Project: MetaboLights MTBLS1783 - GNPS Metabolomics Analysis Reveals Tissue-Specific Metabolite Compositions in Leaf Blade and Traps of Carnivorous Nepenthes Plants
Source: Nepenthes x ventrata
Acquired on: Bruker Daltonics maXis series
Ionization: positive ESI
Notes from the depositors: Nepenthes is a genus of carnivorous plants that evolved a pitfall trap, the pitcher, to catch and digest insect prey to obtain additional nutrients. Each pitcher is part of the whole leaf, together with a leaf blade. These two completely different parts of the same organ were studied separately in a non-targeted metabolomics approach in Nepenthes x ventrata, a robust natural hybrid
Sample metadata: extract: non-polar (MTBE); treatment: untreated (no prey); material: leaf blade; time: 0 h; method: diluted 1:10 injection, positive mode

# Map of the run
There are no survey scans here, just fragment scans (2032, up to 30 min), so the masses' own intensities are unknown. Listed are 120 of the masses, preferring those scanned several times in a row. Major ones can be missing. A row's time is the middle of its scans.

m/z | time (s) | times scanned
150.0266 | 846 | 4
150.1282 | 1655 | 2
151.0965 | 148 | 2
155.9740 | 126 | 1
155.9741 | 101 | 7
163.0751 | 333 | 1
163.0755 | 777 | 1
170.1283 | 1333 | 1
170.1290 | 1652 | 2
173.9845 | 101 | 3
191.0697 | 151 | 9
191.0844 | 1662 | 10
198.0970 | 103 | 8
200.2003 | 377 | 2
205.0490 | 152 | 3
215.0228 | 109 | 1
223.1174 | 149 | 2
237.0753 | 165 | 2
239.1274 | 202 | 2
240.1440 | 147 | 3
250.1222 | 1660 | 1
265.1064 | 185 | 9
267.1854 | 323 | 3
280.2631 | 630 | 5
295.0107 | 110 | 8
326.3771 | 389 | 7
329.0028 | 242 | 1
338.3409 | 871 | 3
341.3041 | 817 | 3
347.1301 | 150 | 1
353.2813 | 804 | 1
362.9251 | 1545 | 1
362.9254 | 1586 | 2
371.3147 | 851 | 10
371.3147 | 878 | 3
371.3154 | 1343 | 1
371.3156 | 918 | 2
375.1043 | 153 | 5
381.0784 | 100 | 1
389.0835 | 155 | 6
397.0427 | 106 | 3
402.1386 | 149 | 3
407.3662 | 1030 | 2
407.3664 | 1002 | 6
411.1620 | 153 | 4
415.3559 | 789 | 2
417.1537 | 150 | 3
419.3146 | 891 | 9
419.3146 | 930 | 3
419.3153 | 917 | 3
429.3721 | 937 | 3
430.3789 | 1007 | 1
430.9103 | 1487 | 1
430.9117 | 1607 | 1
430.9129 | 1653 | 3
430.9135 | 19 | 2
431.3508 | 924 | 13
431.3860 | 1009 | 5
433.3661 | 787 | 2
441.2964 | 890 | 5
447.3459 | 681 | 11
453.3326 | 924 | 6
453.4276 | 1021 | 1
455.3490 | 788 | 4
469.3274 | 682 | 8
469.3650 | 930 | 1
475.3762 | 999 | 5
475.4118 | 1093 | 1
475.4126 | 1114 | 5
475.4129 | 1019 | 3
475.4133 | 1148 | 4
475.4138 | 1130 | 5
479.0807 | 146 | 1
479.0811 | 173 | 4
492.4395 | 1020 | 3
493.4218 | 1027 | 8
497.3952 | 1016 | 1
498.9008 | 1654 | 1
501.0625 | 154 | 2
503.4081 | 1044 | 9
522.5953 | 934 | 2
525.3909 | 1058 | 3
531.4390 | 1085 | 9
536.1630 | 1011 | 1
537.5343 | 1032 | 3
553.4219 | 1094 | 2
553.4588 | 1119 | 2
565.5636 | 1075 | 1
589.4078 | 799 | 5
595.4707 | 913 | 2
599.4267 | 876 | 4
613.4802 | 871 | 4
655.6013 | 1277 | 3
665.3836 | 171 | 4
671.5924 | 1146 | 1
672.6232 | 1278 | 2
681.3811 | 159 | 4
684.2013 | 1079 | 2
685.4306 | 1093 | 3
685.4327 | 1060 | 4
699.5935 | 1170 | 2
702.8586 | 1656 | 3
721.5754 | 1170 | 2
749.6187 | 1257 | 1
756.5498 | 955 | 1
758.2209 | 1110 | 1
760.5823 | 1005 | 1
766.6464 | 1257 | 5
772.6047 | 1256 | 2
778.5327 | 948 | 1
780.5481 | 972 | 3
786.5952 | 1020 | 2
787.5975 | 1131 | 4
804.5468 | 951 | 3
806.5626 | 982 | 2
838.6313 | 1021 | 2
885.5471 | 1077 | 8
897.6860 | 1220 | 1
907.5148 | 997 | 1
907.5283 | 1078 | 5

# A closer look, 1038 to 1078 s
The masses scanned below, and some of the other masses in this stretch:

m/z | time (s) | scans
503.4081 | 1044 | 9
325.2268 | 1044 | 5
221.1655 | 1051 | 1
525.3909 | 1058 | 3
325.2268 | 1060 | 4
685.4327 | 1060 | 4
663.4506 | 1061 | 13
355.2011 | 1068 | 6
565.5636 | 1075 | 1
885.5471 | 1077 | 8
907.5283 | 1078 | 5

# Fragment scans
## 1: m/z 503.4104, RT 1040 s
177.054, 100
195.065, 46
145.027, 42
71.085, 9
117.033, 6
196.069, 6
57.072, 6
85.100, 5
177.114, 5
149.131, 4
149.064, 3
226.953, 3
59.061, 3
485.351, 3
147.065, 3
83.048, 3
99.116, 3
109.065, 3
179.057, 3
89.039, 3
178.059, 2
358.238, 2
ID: Composition C32H55O4+; not identified further.
Peaks:
  71.085 C5H11+
  85.100 C6H13+
  117.033 C8H5O+
  145.027 C9H5O2+
  177.054 C10H9O3+
  195.065 C10H11O4+

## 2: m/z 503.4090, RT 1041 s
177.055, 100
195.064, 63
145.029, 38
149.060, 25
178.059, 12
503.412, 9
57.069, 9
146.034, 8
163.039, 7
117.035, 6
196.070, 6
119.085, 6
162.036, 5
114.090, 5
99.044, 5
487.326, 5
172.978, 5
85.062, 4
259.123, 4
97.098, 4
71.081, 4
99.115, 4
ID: Composition C32H55O4+; not identified further.
Peaks:
  57.069 C4H9+
  99.044 C5H7O2+
  119.085 C9H11+
  145.029 C9H5O2+
  149.060 C9H9O2+
  163.039 C9H7O3+
  177.055 C10H9O3+
  195.064 C10H11O4+
  503.412 C32H55O4+ (precursor)

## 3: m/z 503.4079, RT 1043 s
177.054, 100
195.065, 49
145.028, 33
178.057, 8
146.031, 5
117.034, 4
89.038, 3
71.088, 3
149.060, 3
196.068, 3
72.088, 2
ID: Composition C32H55O4+; not identified further.
Peaks:
  117.034 C8H5O+
  145.028 C9H5O2+
  177.054 C10H9O3+
  195.065 C10H11O4+

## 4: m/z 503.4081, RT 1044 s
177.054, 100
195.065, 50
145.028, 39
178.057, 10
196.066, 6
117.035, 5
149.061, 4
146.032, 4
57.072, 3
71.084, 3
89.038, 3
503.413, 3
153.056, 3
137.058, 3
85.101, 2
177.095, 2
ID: Composition C32H55O4+; not identified further.
Peaks:
  145.028 C9H5O2+
  177.054 C10H9O3+
  195.065 C10H11O4+
  503.413 C32H55O4+ (precursor)

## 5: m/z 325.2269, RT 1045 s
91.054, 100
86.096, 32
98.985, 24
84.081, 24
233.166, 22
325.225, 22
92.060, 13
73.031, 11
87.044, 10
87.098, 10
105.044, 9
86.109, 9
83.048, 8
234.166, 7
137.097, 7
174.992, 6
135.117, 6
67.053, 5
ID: C21H29N2O, [M]+: Denatonium or an isomer (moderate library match). c1(C)cccc(C)c1NC(=O)C[N+](CC)(CC)Cc1ccccc1.
Peaks:
  84.081 C5H10N+
  86.096 C5H12N+
  91.054 C7H7+
  325.225 C21H29N2O+ (precursor)

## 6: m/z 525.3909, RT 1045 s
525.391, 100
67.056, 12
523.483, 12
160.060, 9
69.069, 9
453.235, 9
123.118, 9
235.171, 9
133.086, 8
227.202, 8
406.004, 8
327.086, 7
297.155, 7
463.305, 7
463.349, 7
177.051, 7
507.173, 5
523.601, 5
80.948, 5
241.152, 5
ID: Tentative composition C32H54NaO4+. Another ion of the same compound would help confirm this.

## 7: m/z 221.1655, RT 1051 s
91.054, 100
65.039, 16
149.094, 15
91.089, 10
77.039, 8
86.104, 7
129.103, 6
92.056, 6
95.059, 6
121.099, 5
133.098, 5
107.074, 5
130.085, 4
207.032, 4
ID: Composition C13H21N2O+; not identified further. A better scan would help confirm this.
Peaks:
  65.039 C5H5+
  77.039 C6H5+
  91.054 C7H7+

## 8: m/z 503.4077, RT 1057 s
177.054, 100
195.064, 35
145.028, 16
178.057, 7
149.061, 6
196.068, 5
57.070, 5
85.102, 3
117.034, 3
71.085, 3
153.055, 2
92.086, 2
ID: Composition C32H55O4+; not identified further.
Peaks:
  57.070 C4H9+
  145.028 C9H5O2+
  177.054 C10H9O3+
  195.064 C10H11O4+

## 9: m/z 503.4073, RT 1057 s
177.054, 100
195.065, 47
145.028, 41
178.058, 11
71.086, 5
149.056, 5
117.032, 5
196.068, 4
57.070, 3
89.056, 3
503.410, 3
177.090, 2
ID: Composition C32H55O4+; not identified further.
Peaks:
  71.086 C5H11+
  117.032 C8H5O+
  145.028 C9H5O2+
  177.054 C10H9O3+
  195.065 C10H11O4+
  503.410 C32H55O4+ (precursor)

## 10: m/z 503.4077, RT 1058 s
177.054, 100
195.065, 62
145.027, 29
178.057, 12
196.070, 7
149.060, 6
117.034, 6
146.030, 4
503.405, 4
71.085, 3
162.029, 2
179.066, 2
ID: Composition C32H55O4+; not identified further.
Peaks:
  117.034 C8H5O+
  145.027 C9H5O2+
  149.060 C9H9O2+
  177.054 C10H9O3+
  195.065 C10H11O4+
  503.405 C32H55O4+ (precursor)

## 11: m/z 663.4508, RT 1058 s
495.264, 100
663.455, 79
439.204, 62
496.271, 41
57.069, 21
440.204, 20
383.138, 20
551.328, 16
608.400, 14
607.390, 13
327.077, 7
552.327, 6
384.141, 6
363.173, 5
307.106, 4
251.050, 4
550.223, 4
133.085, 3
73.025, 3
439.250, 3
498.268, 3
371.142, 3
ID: Formula C42H63O4P, ion [M+H]+. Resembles Tris(2,4-di-tert-butylphenyl)phosphate (CC(C)(C)c1ccc(OP(=O)(Oc2ccc(C(C)(C)C)cc2C(C)(C)C)Oc2ccc(C(C)(C)C)cc2C(C)(C)C)c(C(C)(C)C)c1) but not peak for peak; possibly an isomer.
Peaks:
  383.138 C22H24O4P+
  439.204 C26H32O4P+
  495.264 C30H40O4P+
  496.271 C30H41O4P+•
  551.328 C34H48O4P+
  607.390 C38H56O4P+ (C4H8 lost)
  608.400 C38H57O4P+•
  663.455 C42H64O4P+ (precursor)

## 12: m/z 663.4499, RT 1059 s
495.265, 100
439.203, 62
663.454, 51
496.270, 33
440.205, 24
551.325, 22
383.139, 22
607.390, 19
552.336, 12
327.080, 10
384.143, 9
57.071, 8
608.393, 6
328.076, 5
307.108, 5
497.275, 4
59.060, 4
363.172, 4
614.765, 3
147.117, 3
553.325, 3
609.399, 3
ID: Level 3: C42H63O4P | [M+H]+ | Tris(2,4-di-tert-butylphenyl)phosphate or isomer | CC(C)(C)c1ccc(OP(=O)(Oc2ccc(C(C)(C)C)cc2C(C)(C)C)Oc2ccc(C(C)(C)C)cc2C(C)(C)C)c(C(C)(C)C)c1.
Peaks:
  383.139 C22H24O4P+
  439.203 C26H32O4P+
  495.265 C30H40O4P+
  551.325 C34H48O4P+
  552.336 C34H49O4P+•
  607.390 C38H56O4P+ (C4H8 lost)
  663.454 C42H64O4P+ (precursor)

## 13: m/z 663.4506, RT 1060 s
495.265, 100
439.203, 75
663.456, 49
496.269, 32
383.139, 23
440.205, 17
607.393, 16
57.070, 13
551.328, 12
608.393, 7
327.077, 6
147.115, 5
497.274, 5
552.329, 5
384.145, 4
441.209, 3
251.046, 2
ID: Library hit: Tris(2,4-di-tert-butylphenyl)phosphate; C42H63O4P; [M+H]+; O(c1ccc(C(C)(C)C)cc1C(C)(C)C)P(=O)(Oc1ccc(C(C)(C)C)cc1C(C)(C)C)Oc1ccc(C(C)(C)C)cc1C(C)(C)C.
Peaks:
  327.077 C18H16O4P+
  383.139 C22H24O4P+
  439.203 C26H32O4P+
  495.265 C30H40O4P+
  551.328 C34H48O4P+
  607.393 C38H56O4P+ (C4H8 lost)
  663.456 C42H64O4P+ (precursor)

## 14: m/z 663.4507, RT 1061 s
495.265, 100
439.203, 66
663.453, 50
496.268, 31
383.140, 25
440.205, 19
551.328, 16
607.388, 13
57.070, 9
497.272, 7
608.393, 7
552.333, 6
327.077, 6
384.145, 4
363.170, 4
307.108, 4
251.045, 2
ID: Level 2: Tris(2,4-di-tert-butylphenyl)phosphate | C42H63O4P | [M+H]+ | CC(C)(C)c1ccc(OP(=O)(Oc2ccc(C(C)(C)C)cc2C(C)(C)C)Oc2ccc(C(C)(C)C)cc2C(C)(C)C)c(C(C)(C)C)c1.
Peaks:
  383.140 C22H24O4P+
  439.203 C26H32O4P+
  495.265 C30H40O4P+
  551.328 C34H48O4P+
  607.388 C38H56O4P+ (C4H8 lost)
  663.453 C42H64O4P+ (precursor)

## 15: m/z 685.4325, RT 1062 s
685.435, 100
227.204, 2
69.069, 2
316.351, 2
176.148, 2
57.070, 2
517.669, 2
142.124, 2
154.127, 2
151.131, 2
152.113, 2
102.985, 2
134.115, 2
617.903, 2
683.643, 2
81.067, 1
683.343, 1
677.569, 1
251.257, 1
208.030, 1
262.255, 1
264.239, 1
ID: Composition C42H63NaO4P+; not identified further. Another ion of the same compound would help confirm this.

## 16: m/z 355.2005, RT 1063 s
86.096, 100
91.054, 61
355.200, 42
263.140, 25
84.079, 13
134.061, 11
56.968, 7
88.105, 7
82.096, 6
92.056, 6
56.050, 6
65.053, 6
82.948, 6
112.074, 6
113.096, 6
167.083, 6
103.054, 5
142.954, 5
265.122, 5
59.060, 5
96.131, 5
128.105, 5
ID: By mass alone: 103.054 C8H7+, 91.054 C7H7+, 86.096 C5H12N+, 56.050 C3H6N+.

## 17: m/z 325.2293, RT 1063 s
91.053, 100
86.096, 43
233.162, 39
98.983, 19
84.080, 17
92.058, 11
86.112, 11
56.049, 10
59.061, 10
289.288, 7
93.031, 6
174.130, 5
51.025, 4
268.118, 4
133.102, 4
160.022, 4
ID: Formula C21H29N2O, ion [M]+. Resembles Denatonium (CC[N+](CC)(CC(=O)Nc1c(C)cccc1C)Cc1ccccc1) but not peak for peak; possibly an isomer.
Peaks:
  56.049 C3H6N+
  84.080 C5H10N+
  86.096 C5H12N+
  91.053 C7H7+
  233.162 C14H21N2O+ (C7H8 lost)

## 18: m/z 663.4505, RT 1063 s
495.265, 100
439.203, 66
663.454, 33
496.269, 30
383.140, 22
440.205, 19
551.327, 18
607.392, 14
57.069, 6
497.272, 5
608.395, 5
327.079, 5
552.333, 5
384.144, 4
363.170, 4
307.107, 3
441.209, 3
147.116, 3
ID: Level 2: Tris(2,4-di-tert-butylphenyl)phosphate | C42H63O4P | [M+H]+ | c1cc(C(C)(C)C)cc(C(C)(C)C)c1OP(=O)(Oc1ccc(C(C)(C)C)cc1C(C)(C)C)Oc1ccc(C(C)(C)C)cc1C(C)(C)C.
Peaks:
  383.140 C22H24O4P+
  439.203 C26H32O4P+
  495.265 C30H40O4P+
  551.327 C34H48O4P+
  607.392 C38H56O4P+ (C4H8 lost)
  663.454 C42H64O4P+ (precursor)

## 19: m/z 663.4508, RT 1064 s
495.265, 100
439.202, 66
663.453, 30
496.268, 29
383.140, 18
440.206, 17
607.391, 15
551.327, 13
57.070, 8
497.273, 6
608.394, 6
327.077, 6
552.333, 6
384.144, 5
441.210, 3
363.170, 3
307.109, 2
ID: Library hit: Tris(2,4-di-tert-butylphenyl)phosphate; C42H63O4P; [M+H]+; CC(C)(C)c1ccc(OP(=O)(Oc2ccc(C(C)(C)C)cc2C(C)(C)C)Oc2ccc(C(C)(C)C)cc2C(C)(C)C)c(C(C)(C)C)c1.
Peaks:
  327.077 C18H16O4P+
  383.140 C22H24O4P+
  439.202 C26H32O4P+
  495.265 C30H40O4P+
  551.327 C34H48O4P+
  607.391 C38H56O4P+ (C4H8 lost)
  663.453 C42H64O4P+ (precursor)

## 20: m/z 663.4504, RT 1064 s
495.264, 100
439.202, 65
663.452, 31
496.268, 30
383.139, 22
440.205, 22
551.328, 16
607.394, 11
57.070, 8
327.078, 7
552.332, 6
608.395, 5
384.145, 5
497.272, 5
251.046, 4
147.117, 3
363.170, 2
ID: Putatively Tris(2,4-di-tert-butylphenyl)phosphate (C42H63O4P, [M+H]+): CC(C)(C)c1ccc(OP(=O)(Oc2ccc(C(C)(C)C)cc2C(C)(C)C)Oc2ccc(C(C)(C)C)cc2C(C)(C)C)c(C(C)(C)C)c1.
Peaks:
  383.139 C22H24O4P+
  439.202 C26H32O4P+
  495.264 C30H40O4P+
  551.328 C34H48O4P+
  607.394 C38H56O4P+ (C4H8 lost)
  663.452 C42H64O4P+ (precursor)

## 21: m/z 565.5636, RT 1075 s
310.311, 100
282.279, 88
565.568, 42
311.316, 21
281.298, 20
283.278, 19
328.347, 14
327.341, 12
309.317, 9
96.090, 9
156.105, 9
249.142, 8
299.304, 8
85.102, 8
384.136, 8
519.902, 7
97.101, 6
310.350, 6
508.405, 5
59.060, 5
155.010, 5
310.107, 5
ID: [M+H]+ of C36H72N2O2; probably N-[2-(hexadecanoylamino)ethyl]octadecanamide, CCCCCCCCCCCCCCCCCC(=O)NCCNC(=O)CCCCCCCCCCCCCCC or a near isomer. Likely class: Fatty Acyls.
Peaks:
  59.060 C2H7N2+
  85.102 C6H13+
  97.101 C7H13+
  282.279 C18H36NO+
  299.304 C18H39N2O+
  310.311 C20H40NO+
  565.568 C36H73N2O2+ (precursor)

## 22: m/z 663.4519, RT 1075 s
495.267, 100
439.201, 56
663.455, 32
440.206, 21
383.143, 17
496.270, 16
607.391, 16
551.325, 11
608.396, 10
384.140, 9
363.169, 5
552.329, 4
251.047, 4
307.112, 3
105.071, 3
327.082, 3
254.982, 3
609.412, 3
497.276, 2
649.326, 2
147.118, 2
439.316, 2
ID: Tentative: Tris(2,4-di-tert-butylphenyl)phosphate (C42H63O4P, [M+H]+), c1(C(C)(C)C)ccc(OP(=O)(Oc2ccc(C(C)(C)C)cc2C(C)(C)C)Oc2ccc(C(C)(C)C)cc2C(C)(C)C)c(C(C)(C)C)c1, or a close isomer.
Peaks:
  439.201 C26H32O4P+
  495.267 C30H40O4P+
  551.325 C34H48O4P+
  607.391 C38H56O4P+ (C4H8 lost)
  608.396 C38H57O4P+•
  663.455 C42H64O4P+ (precursor)

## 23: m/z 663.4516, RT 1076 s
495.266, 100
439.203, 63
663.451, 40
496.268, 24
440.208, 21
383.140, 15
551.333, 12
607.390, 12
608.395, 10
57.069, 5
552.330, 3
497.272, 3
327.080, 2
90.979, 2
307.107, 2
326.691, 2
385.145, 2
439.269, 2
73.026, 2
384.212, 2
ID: Tentative: Tris(2,4-di-tert-butylphenyl)phosphate (C42H63O4P, [M+H]+), CC(C)(C)c1ccc(OP(=O)(Oc2ccc(C(C)(C)C)cc2C(C)(C)C)Oc2ccc(C(C)(C)C)cc2C(C)(C)C)c(C(C)(C)C)c1, or a close isomer.
Peaks:
  383.140 C22H24O4P+
  439.203 C26H32O4P+
  495.266 C30H40O4P+
  607.390 C38H56O4P+ (C4H8 lost)
  663.451 C42H64O4P+ (precursor)

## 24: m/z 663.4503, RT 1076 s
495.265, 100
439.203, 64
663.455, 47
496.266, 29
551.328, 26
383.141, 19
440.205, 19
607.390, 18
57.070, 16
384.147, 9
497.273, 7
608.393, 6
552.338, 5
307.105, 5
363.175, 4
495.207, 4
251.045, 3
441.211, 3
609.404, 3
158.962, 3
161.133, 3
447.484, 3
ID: Level 3: C42H63O4P | [M+H]+ | Tris(2,4-di-tert-butylphenyl)phosphate or isomer | CC(C)(C)c1ccc(OP(=O)(Oc2ccc(C(C)(C)C)cc2C(C)(C)C)Oc2ccc(C(C)(C)C)cc2C(C)(C)C)c(C(C)(C)C)c1.
Peaks:
  383.141 C22H24O4P+
  439.203 C26H32O4P+
  495.265 C30H40O4P+
  551.328 C34H48O4P+
  607.390 C38H56O4P+ (C4H8 lost)
  609.404 C38H58O4P+ (C4H6 lost)
  663.455 C42H64O4P+ (precursor)

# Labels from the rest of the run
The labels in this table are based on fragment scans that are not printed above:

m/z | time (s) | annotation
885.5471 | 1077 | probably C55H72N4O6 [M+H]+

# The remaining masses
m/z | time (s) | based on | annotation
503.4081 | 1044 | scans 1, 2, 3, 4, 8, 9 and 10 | C32H55O4+
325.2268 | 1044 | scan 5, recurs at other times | tentatively Denatonium or an isomer, C21H29N2O [M]+, usually a lab contaminant (perhaps background, or a peak's tail)
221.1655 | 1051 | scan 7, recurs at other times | probably C13H21N2O+ (perhaps background, or a peak's tail)
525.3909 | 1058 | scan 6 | tentatively C32H54NaO4+
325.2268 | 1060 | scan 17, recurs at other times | tentatively Denatonium or an isomer, C21H29N2O [M]+, usually a lab contaminant (perhaps background, or a peak's tail)
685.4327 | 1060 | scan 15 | probably C42H63NaO4P+
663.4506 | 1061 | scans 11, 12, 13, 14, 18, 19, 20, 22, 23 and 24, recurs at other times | putatively Tris(2,4-di-tert-butylphenyl)phosphate, C42H63O4P [M+H]+, usually a lab contaminant (perhaps background, or a peak's tail)
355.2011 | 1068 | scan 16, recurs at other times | unknown (perhaps background, or a peak's tail)
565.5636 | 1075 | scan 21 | likely N-[2-(hexadecanoylamino)ethyl]octadecanamide or an isomer, C36H72N2O2 [M+H]+, usually a lab contaminant
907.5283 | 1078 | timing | probably [M+Na]+ of the molecule that gives 885.5471 (C55H72N4O6)

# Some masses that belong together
- At 1077 s, 2 masses probably come from one molecule, C55H72N4O6: 885.5471 [M+H]+ and 907.5283 [M+Na]+.